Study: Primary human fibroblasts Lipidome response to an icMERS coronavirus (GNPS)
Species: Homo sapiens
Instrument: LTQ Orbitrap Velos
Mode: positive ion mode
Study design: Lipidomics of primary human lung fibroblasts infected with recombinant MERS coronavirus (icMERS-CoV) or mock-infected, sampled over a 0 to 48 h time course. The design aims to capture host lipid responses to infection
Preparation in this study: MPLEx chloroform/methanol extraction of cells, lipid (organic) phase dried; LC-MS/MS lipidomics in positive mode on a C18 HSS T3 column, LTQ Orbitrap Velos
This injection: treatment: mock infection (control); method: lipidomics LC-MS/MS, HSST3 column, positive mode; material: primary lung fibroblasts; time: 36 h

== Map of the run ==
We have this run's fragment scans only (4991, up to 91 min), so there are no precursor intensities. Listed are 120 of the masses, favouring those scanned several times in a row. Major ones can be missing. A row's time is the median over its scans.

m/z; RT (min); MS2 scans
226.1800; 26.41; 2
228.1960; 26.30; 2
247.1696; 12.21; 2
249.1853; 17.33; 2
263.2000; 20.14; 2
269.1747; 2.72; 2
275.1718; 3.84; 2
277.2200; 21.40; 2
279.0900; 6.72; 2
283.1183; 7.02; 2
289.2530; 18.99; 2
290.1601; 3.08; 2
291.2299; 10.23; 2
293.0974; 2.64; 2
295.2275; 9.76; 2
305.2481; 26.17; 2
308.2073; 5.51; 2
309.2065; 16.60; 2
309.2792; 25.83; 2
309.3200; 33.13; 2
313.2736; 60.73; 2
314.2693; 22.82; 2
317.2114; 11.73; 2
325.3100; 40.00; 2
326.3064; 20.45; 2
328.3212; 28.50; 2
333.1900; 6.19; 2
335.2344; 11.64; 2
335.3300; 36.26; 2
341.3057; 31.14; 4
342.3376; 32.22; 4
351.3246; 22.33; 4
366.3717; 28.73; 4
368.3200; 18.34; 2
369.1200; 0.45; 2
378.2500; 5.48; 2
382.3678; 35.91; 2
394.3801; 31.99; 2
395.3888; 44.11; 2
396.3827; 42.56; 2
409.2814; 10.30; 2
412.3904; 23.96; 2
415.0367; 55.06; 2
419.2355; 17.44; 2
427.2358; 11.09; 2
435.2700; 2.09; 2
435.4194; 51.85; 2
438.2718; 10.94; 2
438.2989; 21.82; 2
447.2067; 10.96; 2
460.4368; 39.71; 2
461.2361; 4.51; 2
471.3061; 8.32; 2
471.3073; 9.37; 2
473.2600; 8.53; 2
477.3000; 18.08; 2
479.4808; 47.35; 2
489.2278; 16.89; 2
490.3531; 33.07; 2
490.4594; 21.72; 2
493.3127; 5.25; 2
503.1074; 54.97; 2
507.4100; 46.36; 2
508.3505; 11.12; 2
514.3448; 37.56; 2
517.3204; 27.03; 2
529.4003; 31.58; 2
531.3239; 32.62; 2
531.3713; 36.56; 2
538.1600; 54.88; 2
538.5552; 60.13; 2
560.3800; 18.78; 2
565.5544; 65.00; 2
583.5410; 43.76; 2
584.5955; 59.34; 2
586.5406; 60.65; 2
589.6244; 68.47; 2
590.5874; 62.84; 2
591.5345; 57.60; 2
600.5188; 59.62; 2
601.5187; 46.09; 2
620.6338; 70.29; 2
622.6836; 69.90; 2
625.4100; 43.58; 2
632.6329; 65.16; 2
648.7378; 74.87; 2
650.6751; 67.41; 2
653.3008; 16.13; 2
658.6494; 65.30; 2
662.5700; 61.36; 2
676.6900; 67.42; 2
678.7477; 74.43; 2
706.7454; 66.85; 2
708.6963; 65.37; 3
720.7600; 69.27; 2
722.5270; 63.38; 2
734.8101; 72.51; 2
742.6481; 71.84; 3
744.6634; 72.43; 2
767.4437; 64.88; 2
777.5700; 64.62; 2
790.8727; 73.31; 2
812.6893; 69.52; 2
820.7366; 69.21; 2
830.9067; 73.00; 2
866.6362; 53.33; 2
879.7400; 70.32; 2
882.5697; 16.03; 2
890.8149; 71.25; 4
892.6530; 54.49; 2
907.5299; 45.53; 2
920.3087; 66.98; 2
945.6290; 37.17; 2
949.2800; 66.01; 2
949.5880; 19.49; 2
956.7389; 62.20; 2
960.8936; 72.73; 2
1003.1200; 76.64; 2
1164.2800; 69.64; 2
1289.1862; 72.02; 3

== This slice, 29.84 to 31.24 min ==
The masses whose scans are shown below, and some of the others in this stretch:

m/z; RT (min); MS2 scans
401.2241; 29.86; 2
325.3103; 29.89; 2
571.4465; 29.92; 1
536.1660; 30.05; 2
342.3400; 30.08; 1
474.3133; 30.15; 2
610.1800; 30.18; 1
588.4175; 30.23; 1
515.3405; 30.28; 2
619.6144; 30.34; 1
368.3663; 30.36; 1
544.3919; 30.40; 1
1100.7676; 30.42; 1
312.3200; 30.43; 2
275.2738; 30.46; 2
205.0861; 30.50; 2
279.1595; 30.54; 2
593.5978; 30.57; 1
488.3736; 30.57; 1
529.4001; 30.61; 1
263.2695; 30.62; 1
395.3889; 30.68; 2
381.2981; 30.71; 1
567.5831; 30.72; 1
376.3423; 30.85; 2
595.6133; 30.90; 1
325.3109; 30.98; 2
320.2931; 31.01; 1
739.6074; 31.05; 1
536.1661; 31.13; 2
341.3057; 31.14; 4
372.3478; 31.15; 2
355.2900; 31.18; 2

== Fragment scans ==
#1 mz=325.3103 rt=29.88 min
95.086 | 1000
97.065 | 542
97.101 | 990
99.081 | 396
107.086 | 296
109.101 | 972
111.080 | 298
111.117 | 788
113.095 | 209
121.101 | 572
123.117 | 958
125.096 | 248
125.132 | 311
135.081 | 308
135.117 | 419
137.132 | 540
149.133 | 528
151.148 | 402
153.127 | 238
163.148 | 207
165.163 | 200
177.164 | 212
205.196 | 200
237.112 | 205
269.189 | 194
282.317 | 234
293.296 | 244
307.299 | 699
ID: C21H41O2+; most likely C21H40O2 as [M+H]+. No structure assigned. Estimated probability 0.89.
Fragment ions: 95.086 = C7H11+ | 97.065 = C6H9O+ | 97.101 = C7H13+ | 99.081 = C6H11O+ | 107.086 = C8H11+ | 109.101 = C8H13+ | 111.080 = C7H11O+ | 111.117 = C8H15+ | 113.095 = C7H13O+ | 121.101 = C9H13+ | 123.117 = C9H15+ | 125.096 = C8H13O+ | 125.132 = C9H17+ | 135.117 = C10H15+ | 137.132 = C10H17+ loss of C11H24O2 | 149.133 = C11H17+ | 151.148 = C11H19+ loss of C10H22O2 | 153.127 = C10H17O+ loss of C11H24O | 163.148 = C12H19+ | 165.163 = C12H21+ loss of C9H20O2 | 177.164 = C13H21+ | 307.299 = C21H39O+ loss of H2O

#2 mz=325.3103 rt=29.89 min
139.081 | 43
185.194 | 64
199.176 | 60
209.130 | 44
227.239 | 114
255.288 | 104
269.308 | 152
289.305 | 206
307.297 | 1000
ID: Tentative composition C21H41O2+.

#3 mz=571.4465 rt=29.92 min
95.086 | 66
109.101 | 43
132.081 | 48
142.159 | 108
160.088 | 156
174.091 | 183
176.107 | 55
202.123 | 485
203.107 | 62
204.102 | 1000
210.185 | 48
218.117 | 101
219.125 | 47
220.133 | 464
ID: Ranked ion formulas (unconfirmed): C35H59N2O4+ 0.19. By mass alone: 142.159 C9H20N+, 95.086 C7H11+.

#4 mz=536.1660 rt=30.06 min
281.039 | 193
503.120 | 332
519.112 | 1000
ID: Likely siloxane background ion. A better scan would help confirm this. Estimated probability 0.93.

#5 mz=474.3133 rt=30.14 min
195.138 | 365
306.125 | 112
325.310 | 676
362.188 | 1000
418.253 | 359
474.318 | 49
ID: Ranked ion formulas (unconfirmed): C28H45NO3P+ 0.12. Neutral losses: C4H8 to 418.253.

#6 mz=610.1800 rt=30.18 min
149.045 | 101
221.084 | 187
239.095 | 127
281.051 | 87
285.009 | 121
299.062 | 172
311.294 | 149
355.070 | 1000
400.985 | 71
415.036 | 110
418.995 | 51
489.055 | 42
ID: Likely siloxane background ion. Estimated probability 0.95.

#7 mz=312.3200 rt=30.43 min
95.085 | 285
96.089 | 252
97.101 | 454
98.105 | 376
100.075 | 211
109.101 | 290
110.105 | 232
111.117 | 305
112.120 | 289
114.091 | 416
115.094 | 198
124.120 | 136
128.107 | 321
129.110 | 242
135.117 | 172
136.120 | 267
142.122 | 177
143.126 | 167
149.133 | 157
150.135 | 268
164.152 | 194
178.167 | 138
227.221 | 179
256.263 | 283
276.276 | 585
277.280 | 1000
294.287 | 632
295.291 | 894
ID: By mass alone: 111.117 C8H15+, 109.101 C8H13+, 97.101 C7H13+, 95.085 C7H11+.

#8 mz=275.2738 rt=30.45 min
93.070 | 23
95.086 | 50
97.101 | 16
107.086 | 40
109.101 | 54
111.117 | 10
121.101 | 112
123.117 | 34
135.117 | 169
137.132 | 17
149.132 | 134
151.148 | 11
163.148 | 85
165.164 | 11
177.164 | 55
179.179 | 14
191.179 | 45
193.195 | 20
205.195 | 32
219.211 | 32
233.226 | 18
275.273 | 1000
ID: Ion formula C20H35+; adduct and structure open. Estimated probability 1.00.
Fragment ions: 93.070 = C7H9+ loss of C13H26 | 95.086 = C7H11+ loss of C13H24 | 97.101 = C7H13+ loss of C13H22 | 107.086 = C8H11+ loss of C12H24 | 109.101 = C8H13+ loss of C12H22 | 111.117 = C8H15+ loss of C12H20 | 121.101 = C9H13+ loss of C11H22 | 123.117 = C9H15+ loss of C11H20 | 135.117 = C10H15+ loss of C10H20 | 137.132 = C10H17+ loss of C10H18 | 149.132 = C11H17+ loss of C9H18 | 151.148 = C11H19+ loss of C9H16 | 163.148 = C12H19+ loss of C8H16 | 165.164 = C12H21+ loss of C8H14 | 177.164 = C13H21+ loss of C7H14 | 179.179 = C13H23+ loss of C7H12 | 191.179 = C14H23+ loss of C6H12 | 193.195 = C14H25+ loss of C6H10 | 205.195 = C15H25+ loss of C5H10 | 219.211 = C16H27+ loss of C4H8 | 233.226 = C17H29+ loss of C3H6 | 275.273 = precursor

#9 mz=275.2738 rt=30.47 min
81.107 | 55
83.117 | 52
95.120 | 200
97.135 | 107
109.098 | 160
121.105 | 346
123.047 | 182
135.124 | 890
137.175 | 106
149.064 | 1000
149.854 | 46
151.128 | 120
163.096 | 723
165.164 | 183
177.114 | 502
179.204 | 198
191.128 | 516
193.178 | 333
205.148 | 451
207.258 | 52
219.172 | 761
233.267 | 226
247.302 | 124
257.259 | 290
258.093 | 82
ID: Ion formula C20H35+; adduct and structure open. A better scan would help confirm this. Much of the strong signal is not assigned to this ion.

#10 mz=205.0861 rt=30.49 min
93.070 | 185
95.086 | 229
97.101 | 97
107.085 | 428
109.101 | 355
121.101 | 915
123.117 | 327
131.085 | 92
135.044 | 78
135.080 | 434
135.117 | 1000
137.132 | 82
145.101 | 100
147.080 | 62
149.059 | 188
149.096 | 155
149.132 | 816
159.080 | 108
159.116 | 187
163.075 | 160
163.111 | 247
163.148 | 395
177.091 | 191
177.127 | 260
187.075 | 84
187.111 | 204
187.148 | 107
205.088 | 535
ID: Ion formula C12H13O3+; adduct and structure open.

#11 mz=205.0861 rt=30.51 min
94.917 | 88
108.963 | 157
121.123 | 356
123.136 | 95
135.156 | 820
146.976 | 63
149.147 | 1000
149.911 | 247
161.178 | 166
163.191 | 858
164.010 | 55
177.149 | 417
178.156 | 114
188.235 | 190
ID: Ion formula C12H13O3+; adduct and structure open. A better scan would help confirm this. Much of the strong signal is not assigned to this ion.

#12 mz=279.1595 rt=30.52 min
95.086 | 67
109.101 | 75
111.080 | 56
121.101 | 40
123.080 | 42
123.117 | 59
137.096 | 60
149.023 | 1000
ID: C16H23O4+; most likely C16H22O4 as [M+H]+. No structure assigned. Estimated probability 0.93. Likely class: Benzene and substituted derivatives.
Fragment ions: 95.086 = C7H11+ loss of C9H12O4 | 109.101 = C8H13+ loss of C8H10O4 | 111.080 = C7H11O+ loss of C9H12O3 | 121.101 = C9H13+ loss of C7H10O4 | 123.080 = C8H11O+ loss of C8H12O3 | 123.117 = C9H15+ loss of C7H8O4 | 137.096 = C9H13O+ loss of C7H10O3 | 149.023 = C8H5O3+ loss of C8H18O

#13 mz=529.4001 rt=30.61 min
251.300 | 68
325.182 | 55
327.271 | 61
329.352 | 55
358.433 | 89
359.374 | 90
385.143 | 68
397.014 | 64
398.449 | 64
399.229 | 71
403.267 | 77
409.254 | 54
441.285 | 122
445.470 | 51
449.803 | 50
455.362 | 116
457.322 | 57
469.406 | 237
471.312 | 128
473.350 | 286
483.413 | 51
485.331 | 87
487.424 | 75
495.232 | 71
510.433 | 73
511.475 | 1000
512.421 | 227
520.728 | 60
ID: Ion formula C32H53N2O4+; adduct and structure open. Another ion of the same compound would help confirm this.

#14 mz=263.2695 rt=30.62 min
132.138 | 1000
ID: Tentative composition C14H35N2O2+. A better scan would help confirm this. Estimated probability 0.68.
Fragment ions: 132.138 = C7H18NO+ loss of C7H17NO

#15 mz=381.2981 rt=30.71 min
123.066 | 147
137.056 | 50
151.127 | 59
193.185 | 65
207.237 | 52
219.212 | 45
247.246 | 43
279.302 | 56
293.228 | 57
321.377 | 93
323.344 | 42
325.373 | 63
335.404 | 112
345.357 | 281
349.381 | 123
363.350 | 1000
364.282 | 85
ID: Ion formula C21H42NaO4+; adduct and structure open. Another ion of the same compound would help confirm this.

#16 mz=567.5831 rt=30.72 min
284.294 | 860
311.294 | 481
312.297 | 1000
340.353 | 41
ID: Ion formula C36H75N2O2+; adduct and structure open. Estimated probability 0.94.
Fragment ions: 284.294 = C18H38NO+ | 311.294 = C20H39O2+

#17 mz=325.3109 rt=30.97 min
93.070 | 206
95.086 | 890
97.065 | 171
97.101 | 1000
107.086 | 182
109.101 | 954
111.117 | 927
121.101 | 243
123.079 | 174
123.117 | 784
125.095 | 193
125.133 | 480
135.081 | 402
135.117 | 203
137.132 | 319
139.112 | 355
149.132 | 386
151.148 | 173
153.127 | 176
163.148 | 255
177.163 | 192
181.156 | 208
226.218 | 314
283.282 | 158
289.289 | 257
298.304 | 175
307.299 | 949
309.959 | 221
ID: C21H41O2+; most likely C21H40O2 as [M+H]+. No structure assigned. Estimated probability 0.90.
Fragment ions: 93.070 = C7H9+ | 95.086 = C7H11+ | 97.065 = C6H9O+ | 97.101 = C7H13+ | 107.086 = C8H11+ | 109.101 = C8H13+ | 111.117 = C8H15+ | 121.101 = C9H13+ | 123.079 = C8H11O+ | 123.117 = C9H15+ | 125.095 = C8H13O+ | 125.133 = C9H17+ | 135.117 = C10H15+ | 137.132 = C10H17+ loss of C11H24O2 | 139.112 = C9H15O+ loss of C12H26O | 149.132 = C11H17+ | 151.148 = C11H19+ loss of C10H22O2 | 153.127 = C10H17O+ loss of C11H24O | 163.148 = C12H19+ | 177.163 = C13H21+ | 289.289 = C21H37+ loss of 2 H2O | 307.299 = C21H39O+ loss of H2O

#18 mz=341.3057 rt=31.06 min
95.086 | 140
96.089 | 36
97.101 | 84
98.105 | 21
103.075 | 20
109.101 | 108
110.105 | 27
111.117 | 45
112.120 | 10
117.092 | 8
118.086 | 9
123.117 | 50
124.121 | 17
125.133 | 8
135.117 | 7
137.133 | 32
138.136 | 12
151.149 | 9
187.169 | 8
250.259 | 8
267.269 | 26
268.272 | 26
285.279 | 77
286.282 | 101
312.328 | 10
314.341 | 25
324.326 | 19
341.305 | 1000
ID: Probably MG 18:0, C21H42O4, as [M+H-H2O]+. A better scan would help confirm this. Estimated probability 0.77.
Fragment ions: 95.086 = C7H11+ | 97.101 = C7H13+ | 103.075 = C5H11O2+ | 109.101 = C8H13+ | 111.117 = C8H15+ | 117.092 = C6H13O2+ | 123.117 = C9H15+ | 125.133 = C9H17+ | 135.117 = C10H15+ | 137.133 = C10H17+ | 151.149 = C11H19+ loss of C10H22O3 | 187.169 = C11H23O2+ loss of C10H18O | 267.269 = C18H35O+ loss of C3H6O2 | 285.279 = C18H37O2+ loss of C3H4O | 341.305 = precursor

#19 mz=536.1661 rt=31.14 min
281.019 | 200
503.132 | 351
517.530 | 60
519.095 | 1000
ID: Likely siloxane background ion. A better scan would help confirm this. Estimated probability 0.93.

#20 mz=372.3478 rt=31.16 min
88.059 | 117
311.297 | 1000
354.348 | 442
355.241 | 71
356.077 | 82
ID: Ion formula C22H46NO3+; adduct and structure open. A better scan would help confirm this.

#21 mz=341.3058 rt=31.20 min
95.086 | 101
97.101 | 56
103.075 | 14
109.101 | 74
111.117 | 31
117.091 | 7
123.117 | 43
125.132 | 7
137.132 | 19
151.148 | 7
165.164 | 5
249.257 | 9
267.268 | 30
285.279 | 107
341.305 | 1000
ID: Probably MG 18:0, C21H42O4, as [M+H-H2O]+. Estimated probability 0.83.
Fragment ions: 95.086 = C7H11+ | 97.101 = C7H13+ | 103.075 = C5H11O2+ | 109.101 = C8H13+ | 111.117 = C8H15+ | 117.091 = C6H13O2+ | 123.117 = C9H15+ | 125.132 = C9H17+ | 137.132 = C10H17+ | 151.148 = C11H19+ loss of C10H22O3 | 165.164 = C12H21+ loss of C9H20O3 | 249.257 = C18H33+ loss of C3H8O3 | 267.268 = C18H35O+ loss of C3H6O2 | 285.279 = C18H37O2+ loss of C3H4O | 341.305 = precursor

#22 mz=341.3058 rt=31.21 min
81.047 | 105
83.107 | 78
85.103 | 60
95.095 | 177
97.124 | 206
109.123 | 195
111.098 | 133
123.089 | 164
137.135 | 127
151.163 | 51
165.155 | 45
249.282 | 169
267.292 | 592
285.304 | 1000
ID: Ion formula C21H41O3+; adduct and structure open. A better scan would help confirm this.

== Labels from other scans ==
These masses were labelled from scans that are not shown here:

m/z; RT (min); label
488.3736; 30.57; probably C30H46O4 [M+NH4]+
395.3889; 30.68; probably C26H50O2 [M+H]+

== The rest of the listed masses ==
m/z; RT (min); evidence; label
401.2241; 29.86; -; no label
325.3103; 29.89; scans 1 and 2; probably C21H40O2 [M+H]+
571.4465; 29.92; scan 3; no label
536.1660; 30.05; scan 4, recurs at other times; probably a siloxane background ion (perhaps background, or a peak's tail)
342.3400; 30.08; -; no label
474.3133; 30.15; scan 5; no label
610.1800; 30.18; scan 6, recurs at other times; probably a siloxane background ion (perhaps background, or a peak's tail)
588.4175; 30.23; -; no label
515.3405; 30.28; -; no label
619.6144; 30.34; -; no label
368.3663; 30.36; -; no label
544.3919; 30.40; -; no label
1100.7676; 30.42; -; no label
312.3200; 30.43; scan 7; no label
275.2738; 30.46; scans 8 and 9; C20H35+
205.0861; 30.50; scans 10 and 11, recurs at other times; probably C12H13O3+ (perhaps background, or a peak's tail)
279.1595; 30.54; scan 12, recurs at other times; probably C16H22O4 [M+H]+ (perhaps background, or a peak's tail)
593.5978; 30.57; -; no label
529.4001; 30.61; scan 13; probably C32H53N2O4+
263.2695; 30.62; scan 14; tentatively C14H35N2O2+
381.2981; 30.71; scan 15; probably C21H42NaO4+
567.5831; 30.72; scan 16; C36H75N2O2+
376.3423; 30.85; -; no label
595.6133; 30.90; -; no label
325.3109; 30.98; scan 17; probably C21H40O2 [M+H]+
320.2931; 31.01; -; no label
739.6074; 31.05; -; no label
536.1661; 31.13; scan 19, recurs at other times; probably a siloxane background ion (perhaps background, or a peak's tail)
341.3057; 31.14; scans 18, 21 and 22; likely MG 18:0, C21H42O4 [M+H-H2O]+
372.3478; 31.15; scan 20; probably C22H46NO3+
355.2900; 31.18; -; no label